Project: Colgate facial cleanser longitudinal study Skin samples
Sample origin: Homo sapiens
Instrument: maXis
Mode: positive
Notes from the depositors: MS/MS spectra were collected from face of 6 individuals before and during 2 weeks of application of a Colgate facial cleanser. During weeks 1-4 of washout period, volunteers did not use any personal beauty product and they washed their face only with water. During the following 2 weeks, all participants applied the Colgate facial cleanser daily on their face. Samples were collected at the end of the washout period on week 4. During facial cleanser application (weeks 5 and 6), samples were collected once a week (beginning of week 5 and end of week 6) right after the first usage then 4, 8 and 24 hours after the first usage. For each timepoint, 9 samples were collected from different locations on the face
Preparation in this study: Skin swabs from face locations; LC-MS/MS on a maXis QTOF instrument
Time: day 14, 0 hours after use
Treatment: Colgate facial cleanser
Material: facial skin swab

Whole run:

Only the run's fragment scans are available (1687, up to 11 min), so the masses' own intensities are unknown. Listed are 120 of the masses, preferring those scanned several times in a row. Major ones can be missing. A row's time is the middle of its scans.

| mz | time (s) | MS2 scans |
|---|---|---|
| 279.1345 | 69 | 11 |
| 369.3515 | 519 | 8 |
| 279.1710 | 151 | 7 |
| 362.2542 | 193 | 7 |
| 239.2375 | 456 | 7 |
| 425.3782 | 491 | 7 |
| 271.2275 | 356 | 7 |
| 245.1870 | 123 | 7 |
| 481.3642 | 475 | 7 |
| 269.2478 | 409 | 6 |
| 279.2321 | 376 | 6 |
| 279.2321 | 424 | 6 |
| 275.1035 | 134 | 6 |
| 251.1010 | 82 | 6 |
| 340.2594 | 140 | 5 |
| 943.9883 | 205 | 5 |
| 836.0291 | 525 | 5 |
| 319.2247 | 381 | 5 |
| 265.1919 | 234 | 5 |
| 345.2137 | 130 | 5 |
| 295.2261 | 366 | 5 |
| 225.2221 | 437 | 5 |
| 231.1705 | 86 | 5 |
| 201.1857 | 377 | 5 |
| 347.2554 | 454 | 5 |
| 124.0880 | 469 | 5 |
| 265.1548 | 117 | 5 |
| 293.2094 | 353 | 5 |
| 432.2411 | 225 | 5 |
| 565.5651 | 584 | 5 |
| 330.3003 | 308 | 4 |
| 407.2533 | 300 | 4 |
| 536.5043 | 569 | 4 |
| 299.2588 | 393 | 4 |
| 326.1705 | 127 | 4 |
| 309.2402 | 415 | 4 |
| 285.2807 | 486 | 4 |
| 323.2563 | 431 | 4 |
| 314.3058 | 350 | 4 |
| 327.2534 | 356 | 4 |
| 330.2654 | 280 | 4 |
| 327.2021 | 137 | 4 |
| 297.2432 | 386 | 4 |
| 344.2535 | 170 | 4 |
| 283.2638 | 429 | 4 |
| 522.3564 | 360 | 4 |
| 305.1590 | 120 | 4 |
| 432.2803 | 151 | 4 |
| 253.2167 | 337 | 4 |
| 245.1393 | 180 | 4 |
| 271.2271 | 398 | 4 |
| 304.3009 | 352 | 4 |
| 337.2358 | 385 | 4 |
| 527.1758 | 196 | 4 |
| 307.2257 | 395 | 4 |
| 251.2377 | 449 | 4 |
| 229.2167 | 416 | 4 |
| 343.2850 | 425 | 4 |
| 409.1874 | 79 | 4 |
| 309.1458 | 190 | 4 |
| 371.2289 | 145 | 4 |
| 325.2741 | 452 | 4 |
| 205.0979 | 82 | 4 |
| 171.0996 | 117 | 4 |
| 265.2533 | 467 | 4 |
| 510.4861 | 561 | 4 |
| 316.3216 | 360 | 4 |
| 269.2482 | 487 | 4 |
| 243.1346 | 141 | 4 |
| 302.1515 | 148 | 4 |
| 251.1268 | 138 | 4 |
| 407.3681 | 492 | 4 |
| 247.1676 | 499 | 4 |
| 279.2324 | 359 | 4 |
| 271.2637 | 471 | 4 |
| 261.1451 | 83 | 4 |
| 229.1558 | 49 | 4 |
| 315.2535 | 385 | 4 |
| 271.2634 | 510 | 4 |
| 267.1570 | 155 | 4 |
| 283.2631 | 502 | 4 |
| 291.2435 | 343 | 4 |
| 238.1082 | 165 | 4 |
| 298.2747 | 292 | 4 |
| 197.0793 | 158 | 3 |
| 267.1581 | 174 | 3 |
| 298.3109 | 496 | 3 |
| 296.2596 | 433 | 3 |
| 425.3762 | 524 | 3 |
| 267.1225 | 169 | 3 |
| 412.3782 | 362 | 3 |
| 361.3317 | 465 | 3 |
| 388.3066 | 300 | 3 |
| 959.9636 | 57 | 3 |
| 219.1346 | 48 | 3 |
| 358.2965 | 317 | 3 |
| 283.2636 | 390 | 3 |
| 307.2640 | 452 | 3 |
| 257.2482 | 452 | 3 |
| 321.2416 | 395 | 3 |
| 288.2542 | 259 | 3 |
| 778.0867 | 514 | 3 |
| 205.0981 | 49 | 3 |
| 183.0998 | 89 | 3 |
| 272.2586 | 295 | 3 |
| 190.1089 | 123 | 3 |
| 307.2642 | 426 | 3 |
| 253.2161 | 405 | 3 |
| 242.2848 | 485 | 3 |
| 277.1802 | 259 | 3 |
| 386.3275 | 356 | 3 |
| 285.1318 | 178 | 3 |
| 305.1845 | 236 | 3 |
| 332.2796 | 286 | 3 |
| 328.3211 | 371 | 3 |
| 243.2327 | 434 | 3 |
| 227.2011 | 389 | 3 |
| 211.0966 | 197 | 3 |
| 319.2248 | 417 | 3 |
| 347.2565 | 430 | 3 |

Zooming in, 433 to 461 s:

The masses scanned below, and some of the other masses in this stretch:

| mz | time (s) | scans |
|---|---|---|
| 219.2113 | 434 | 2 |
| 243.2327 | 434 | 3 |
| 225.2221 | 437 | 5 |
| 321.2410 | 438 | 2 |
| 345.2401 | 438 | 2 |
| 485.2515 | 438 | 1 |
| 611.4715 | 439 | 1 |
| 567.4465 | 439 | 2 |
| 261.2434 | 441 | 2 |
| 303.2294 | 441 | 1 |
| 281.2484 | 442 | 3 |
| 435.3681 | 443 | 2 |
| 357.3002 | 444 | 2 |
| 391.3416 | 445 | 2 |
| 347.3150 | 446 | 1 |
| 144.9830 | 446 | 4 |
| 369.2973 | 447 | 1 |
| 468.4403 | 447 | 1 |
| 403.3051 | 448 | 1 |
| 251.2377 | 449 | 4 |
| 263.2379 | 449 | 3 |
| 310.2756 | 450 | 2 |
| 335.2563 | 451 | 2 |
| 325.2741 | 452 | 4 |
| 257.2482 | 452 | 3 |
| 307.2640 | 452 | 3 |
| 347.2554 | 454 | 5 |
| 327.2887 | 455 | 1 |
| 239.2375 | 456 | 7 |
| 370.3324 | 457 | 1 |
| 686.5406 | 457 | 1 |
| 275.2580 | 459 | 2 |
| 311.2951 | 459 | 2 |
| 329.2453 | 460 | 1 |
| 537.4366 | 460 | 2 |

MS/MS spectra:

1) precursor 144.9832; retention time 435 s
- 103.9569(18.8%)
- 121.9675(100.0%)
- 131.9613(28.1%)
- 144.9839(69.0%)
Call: Ion formula probably C5H2N2NaS+. A better scan would help confirm this. Some main peaks are unassigned, so the spectrum may be mixed.

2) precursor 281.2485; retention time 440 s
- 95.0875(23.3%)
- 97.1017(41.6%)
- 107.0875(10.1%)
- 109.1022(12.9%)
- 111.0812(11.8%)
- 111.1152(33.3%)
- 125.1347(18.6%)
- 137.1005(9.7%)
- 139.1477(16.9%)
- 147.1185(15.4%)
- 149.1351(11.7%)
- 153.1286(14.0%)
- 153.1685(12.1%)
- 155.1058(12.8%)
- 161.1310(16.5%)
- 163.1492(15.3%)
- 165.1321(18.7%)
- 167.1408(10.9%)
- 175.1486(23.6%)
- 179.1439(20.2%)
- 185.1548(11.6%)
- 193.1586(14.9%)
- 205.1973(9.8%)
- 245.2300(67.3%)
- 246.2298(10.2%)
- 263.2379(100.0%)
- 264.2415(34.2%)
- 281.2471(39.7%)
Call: The ion is C18H33O2+. A better scan would help confirm this.

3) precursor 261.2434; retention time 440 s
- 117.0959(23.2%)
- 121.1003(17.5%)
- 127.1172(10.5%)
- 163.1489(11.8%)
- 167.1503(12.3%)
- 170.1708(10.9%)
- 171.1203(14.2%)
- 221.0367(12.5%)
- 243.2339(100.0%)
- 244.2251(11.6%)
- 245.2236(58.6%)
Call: Ion formula probably C15H33O3+. A better scan would help confirm this.

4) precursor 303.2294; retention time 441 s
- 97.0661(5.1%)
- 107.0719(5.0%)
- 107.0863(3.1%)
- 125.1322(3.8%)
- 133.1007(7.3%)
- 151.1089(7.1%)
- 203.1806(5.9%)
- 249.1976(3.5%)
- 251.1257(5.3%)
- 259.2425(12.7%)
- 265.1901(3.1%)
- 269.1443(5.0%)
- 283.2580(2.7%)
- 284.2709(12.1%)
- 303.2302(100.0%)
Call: The ion is C18H32NaO2+. This ion alone may not settle the call.

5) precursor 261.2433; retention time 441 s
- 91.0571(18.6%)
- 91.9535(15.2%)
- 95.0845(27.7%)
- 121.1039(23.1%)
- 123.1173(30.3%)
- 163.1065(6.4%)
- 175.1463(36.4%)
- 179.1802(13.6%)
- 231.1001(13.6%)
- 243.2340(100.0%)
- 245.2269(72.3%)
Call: Ion formula probably C15H33O3+. A better scan would help confirm this.

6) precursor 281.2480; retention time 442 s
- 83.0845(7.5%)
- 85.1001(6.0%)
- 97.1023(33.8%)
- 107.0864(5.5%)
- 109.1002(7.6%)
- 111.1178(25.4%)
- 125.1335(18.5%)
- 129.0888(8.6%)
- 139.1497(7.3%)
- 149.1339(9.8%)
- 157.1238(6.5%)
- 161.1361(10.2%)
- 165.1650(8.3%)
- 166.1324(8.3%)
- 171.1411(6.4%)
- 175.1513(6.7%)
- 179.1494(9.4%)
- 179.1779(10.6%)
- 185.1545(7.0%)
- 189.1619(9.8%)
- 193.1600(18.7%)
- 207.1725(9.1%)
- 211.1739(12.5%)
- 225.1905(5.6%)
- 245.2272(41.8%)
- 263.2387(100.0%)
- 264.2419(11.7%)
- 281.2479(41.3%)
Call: Likely the lipid FA 18:2 (C18H32O2, [M+H]+). Estimated probability 0.80.
Annotated peaks: 281.2479: C18H33O2+ (precursor); 263.2387: C18H31O+ (H2O lost); 245.2272: C18H29+ (2 H2O lost); 207.1725: C14H23O+ (C4H10O lost); 185.1545: C11H21O2+ (C7H12 lost); 179.1779: C13H23+; 125.1335: C9H17+; 111.1178: C8H15+; 109.1002: C8H13+; 107.0864: C8H11+; 97.1023: C7H13+; 85.1001: C6H13+; 83.0845: C6H11+

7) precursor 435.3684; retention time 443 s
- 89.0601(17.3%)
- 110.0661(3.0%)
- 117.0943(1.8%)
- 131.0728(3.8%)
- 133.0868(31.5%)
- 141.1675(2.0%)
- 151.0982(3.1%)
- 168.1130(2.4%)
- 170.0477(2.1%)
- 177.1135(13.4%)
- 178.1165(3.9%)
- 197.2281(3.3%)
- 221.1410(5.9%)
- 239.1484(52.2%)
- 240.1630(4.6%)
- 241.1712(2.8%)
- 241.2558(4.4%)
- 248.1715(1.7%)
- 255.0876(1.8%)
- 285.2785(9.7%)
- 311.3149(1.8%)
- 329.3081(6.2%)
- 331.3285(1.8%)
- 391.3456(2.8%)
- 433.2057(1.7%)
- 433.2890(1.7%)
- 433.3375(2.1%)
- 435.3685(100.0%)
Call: Likely formula C24H50O6 ([M+H]+, ion C24H51O6+). A better scan would help confirm this. Estimated probability 0.79.
Ranked candidates for C24H50O6 [M+H]+: CCCCCCCCCCCCCCOCCOCCOCCOCCOCCO: 0.34; CCCCCCCCOCCOCCOCCOCCOCCOCCCCCC: 0.16; CCCCCCCOCCOCCOCCOCCOCCOCCCCCCC: 0.06; CCCCCCCCCCOCCOCCOCCOCCOCCOCCCC: 0.03; other: 0.41
Annotated peaks: 435.3685: C24H51O6+ (precursor); 285.2785: C18H37O2+; 239.1484: C10H23O6+

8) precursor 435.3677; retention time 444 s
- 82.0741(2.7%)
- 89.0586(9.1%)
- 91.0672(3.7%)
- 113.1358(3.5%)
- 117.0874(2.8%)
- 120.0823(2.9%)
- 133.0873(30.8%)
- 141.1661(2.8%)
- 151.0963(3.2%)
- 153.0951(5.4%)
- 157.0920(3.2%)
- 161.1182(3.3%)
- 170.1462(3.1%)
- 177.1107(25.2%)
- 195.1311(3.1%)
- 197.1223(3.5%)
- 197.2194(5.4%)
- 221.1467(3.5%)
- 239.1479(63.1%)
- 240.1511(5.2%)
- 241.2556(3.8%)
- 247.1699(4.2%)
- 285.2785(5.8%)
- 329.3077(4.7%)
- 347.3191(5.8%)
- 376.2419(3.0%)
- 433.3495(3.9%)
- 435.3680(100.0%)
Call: Likely formula C24H50O6 ([M+H]+, ion C24H51O6+). Estimated probability 0.84. Class: Organooxygen compounds.
Ranked candidates for C24H50O6 [M+H]+: CCCCCCCCCCCCCCOCCOCCOCCOCCOCCO: 0.38; other: 0.62
Annotated peaks: 435.3680: C24H51O6+ (precursor); 285.2785: C18H37O2+; 239.1479: C10H23O6+; 161.1182: C8H17O3+; 151.0963: C6H15O4+

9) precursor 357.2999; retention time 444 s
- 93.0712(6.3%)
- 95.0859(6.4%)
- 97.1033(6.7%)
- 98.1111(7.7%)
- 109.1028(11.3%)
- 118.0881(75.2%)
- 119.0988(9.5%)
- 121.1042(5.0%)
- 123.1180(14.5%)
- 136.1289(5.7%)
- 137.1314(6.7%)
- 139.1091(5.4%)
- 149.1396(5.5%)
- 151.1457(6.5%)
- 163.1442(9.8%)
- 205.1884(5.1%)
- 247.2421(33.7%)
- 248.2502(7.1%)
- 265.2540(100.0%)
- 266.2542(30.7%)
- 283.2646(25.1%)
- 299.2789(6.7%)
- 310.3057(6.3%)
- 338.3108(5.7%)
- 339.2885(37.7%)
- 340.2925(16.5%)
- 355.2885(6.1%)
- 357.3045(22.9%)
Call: Likely formula C21H40O4 ([M+H]+, ion C21H41O4+). A better scan would help confirm this. Estimated probability 0.83.
Annotated peaks: 339.2885: C21H39O3+ (H2O lost); 283.2646: C18H35O2+ (C3H6O2 lost); 265.2540: C18H33O+ (C3H8O3 lost); 247.2421: C18H31+; 137.1314: C10H17+; 95.0859: C7H11+

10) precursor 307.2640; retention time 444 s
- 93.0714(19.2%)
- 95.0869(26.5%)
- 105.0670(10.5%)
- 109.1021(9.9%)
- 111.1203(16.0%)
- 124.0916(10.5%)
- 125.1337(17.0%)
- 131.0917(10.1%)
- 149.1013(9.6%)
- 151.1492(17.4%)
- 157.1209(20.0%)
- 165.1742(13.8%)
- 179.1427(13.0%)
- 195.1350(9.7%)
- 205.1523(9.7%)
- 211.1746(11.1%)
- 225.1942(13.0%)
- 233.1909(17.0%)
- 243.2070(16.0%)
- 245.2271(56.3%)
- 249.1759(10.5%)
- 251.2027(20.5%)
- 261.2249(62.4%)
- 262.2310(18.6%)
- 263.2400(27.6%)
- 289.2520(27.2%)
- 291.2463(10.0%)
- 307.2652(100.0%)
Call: Ion formula probably C20H35O2+. A better scan would help confirm this.

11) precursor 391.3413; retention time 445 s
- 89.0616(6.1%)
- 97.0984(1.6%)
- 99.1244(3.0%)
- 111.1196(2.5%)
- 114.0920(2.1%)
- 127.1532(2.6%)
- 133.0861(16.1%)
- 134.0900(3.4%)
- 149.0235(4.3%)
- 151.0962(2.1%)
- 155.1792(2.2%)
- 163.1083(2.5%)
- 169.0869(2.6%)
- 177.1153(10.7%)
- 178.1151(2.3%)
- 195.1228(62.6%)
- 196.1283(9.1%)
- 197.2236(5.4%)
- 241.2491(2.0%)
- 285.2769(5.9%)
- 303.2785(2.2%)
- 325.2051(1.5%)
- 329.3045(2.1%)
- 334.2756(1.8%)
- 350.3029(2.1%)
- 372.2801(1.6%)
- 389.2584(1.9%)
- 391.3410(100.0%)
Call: Likely formula C22H46O5 ([M+H]+, ion C22H47O5+). Estimated probability 0.89. Class: Organooxygen compounds. A better scan would help confirm this.
Ranked candidates for C22H46O5 [M+H]+: 2-[2-[2-(2-tetradecoxyethoxy)ethoxy]ethoxy]ethanol, CCCCCCCCCCCCCCOCCOCCOCCOCCO: 0.47; other: 0.53
Annotated peaks: 391.3410: C22H47O5+ (precursor); 285.2769: C18H37O2+; 195.1228: C8H19O5+

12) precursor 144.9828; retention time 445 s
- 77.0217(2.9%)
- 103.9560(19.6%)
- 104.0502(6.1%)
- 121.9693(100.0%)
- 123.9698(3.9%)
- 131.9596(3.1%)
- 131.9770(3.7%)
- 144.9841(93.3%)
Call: Ion formula probably C5H2N2NaS+. A better scan would help confirm this. Some main peaks are unassigned, so the spectrum may be mixed.

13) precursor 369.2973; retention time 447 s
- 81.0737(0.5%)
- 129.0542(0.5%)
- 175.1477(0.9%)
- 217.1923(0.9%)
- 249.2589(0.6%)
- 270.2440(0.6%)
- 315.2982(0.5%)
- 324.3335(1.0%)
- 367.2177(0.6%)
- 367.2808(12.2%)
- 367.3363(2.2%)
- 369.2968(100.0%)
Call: Ion formula probably C22H41O4+. A better scan would help confirm this.

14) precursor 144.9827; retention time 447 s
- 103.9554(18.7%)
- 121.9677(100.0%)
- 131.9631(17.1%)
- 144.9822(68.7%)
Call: Probably not a sample metabolite as such: chromium adduct ion, CrC2H7NO3+. Estimated probability 0.86.

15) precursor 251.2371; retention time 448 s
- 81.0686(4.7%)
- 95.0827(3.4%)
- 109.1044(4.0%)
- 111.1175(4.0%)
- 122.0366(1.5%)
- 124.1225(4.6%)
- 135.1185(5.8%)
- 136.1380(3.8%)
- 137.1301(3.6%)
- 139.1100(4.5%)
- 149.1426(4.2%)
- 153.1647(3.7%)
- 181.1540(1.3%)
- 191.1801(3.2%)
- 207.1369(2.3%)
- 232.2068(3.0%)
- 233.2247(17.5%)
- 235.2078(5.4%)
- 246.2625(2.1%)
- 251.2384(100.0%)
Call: The ion is C17H31O+.

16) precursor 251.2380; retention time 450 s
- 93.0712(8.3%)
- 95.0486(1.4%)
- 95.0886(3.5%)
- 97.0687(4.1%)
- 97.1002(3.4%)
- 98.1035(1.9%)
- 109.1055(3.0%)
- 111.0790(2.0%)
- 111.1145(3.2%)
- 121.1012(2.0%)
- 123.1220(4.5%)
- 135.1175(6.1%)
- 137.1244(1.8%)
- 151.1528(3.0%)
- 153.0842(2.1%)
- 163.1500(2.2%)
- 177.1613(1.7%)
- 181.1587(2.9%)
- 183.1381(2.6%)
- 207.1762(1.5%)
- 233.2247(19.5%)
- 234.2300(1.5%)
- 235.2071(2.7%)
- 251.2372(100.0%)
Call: Likely formula C17H30O ([M+H]+, ion C17H31O+). Estimated probability 0.82.
Annotated peaks: 251.2372: C17H31O+ (precursor); 235.2071: C16H27O+ (CH4 lost); 233.2247: C17H29+ (H2O lost); 181.1587: C12H21O+ (C5H10 lost); 135.1175: C10H15+; 121.1012: C9H13+; 111.0790: C7H11O+; 97.1002: C7H13+; 95.0486: C6H7O+

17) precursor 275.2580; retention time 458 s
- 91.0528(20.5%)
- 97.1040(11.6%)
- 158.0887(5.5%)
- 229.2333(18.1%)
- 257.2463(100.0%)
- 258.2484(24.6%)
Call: Likely formula C16H34O3 ([M+H]+, ion C16H35O3+). Estimated probability 0.84.
Annotated peaks: 257.2463: C16H33O2+ (H2O lost)

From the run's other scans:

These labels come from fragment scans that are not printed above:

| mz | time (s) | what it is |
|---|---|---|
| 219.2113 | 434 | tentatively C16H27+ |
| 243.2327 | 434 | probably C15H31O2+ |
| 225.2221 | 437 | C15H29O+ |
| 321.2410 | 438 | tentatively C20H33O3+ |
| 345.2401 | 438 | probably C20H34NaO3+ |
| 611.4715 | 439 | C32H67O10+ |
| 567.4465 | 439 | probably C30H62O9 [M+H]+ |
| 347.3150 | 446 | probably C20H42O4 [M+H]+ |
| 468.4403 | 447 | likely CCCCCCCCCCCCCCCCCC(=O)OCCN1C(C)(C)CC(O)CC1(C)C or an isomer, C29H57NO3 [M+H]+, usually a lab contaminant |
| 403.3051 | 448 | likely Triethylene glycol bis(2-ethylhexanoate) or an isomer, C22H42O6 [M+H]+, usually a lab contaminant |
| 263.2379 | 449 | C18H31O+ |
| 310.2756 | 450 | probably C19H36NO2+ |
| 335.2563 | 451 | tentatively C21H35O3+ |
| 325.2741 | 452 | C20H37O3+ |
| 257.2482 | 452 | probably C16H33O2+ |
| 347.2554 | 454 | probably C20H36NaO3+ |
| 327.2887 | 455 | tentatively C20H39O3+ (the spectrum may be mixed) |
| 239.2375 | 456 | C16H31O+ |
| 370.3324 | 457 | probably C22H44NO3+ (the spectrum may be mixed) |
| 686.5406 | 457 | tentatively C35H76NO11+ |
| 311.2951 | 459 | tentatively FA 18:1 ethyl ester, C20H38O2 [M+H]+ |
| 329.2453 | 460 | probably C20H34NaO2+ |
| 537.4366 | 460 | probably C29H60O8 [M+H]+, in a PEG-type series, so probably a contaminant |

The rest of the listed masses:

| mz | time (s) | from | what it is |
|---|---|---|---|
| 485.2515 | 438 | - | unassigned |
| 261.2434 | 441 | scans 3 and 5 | tentatively C15H33O3+ |
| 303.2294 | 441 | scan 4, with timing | probably [M+Na]+ of the molecule that gives 281.2484 (likely FA 18:2) |
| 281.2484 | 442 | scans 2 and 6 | likely FA 18:2, C18H32O2 [M+H]+ |
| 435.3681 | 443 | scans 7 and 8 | probably C24H50O6 [M+H]+ |
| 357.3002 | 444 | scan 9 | probably C21H40O4 [M+H]+ |
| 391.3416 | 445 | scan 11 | probably C22H46O5 [M+H]+ |
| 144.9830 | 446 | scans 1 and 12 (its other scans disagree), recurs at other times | tentatively C5H2N2NaS+ (the spectrum may be mixed) (perhaps background, or a peak's tail) |
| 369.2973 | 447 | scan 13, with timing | tentatively C22H41O4+, though it may just be [M+Na]+ of the molecule that gives 347.3150 (C20H42O4) |
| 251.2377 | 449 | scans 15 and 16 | probably C17H30O [M+H]+ |
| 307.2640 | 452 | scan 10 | tentatively C20H35O2+ |
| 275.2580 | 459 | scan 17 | probably C16H34O3 [M+H]+ |

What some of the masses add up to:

- At 442 s, 2 masses probably come from one molecule, likely FA 18:2 (C18H32O2): 281.2484 [M+H]+ and 303.2294 [M+Na]+.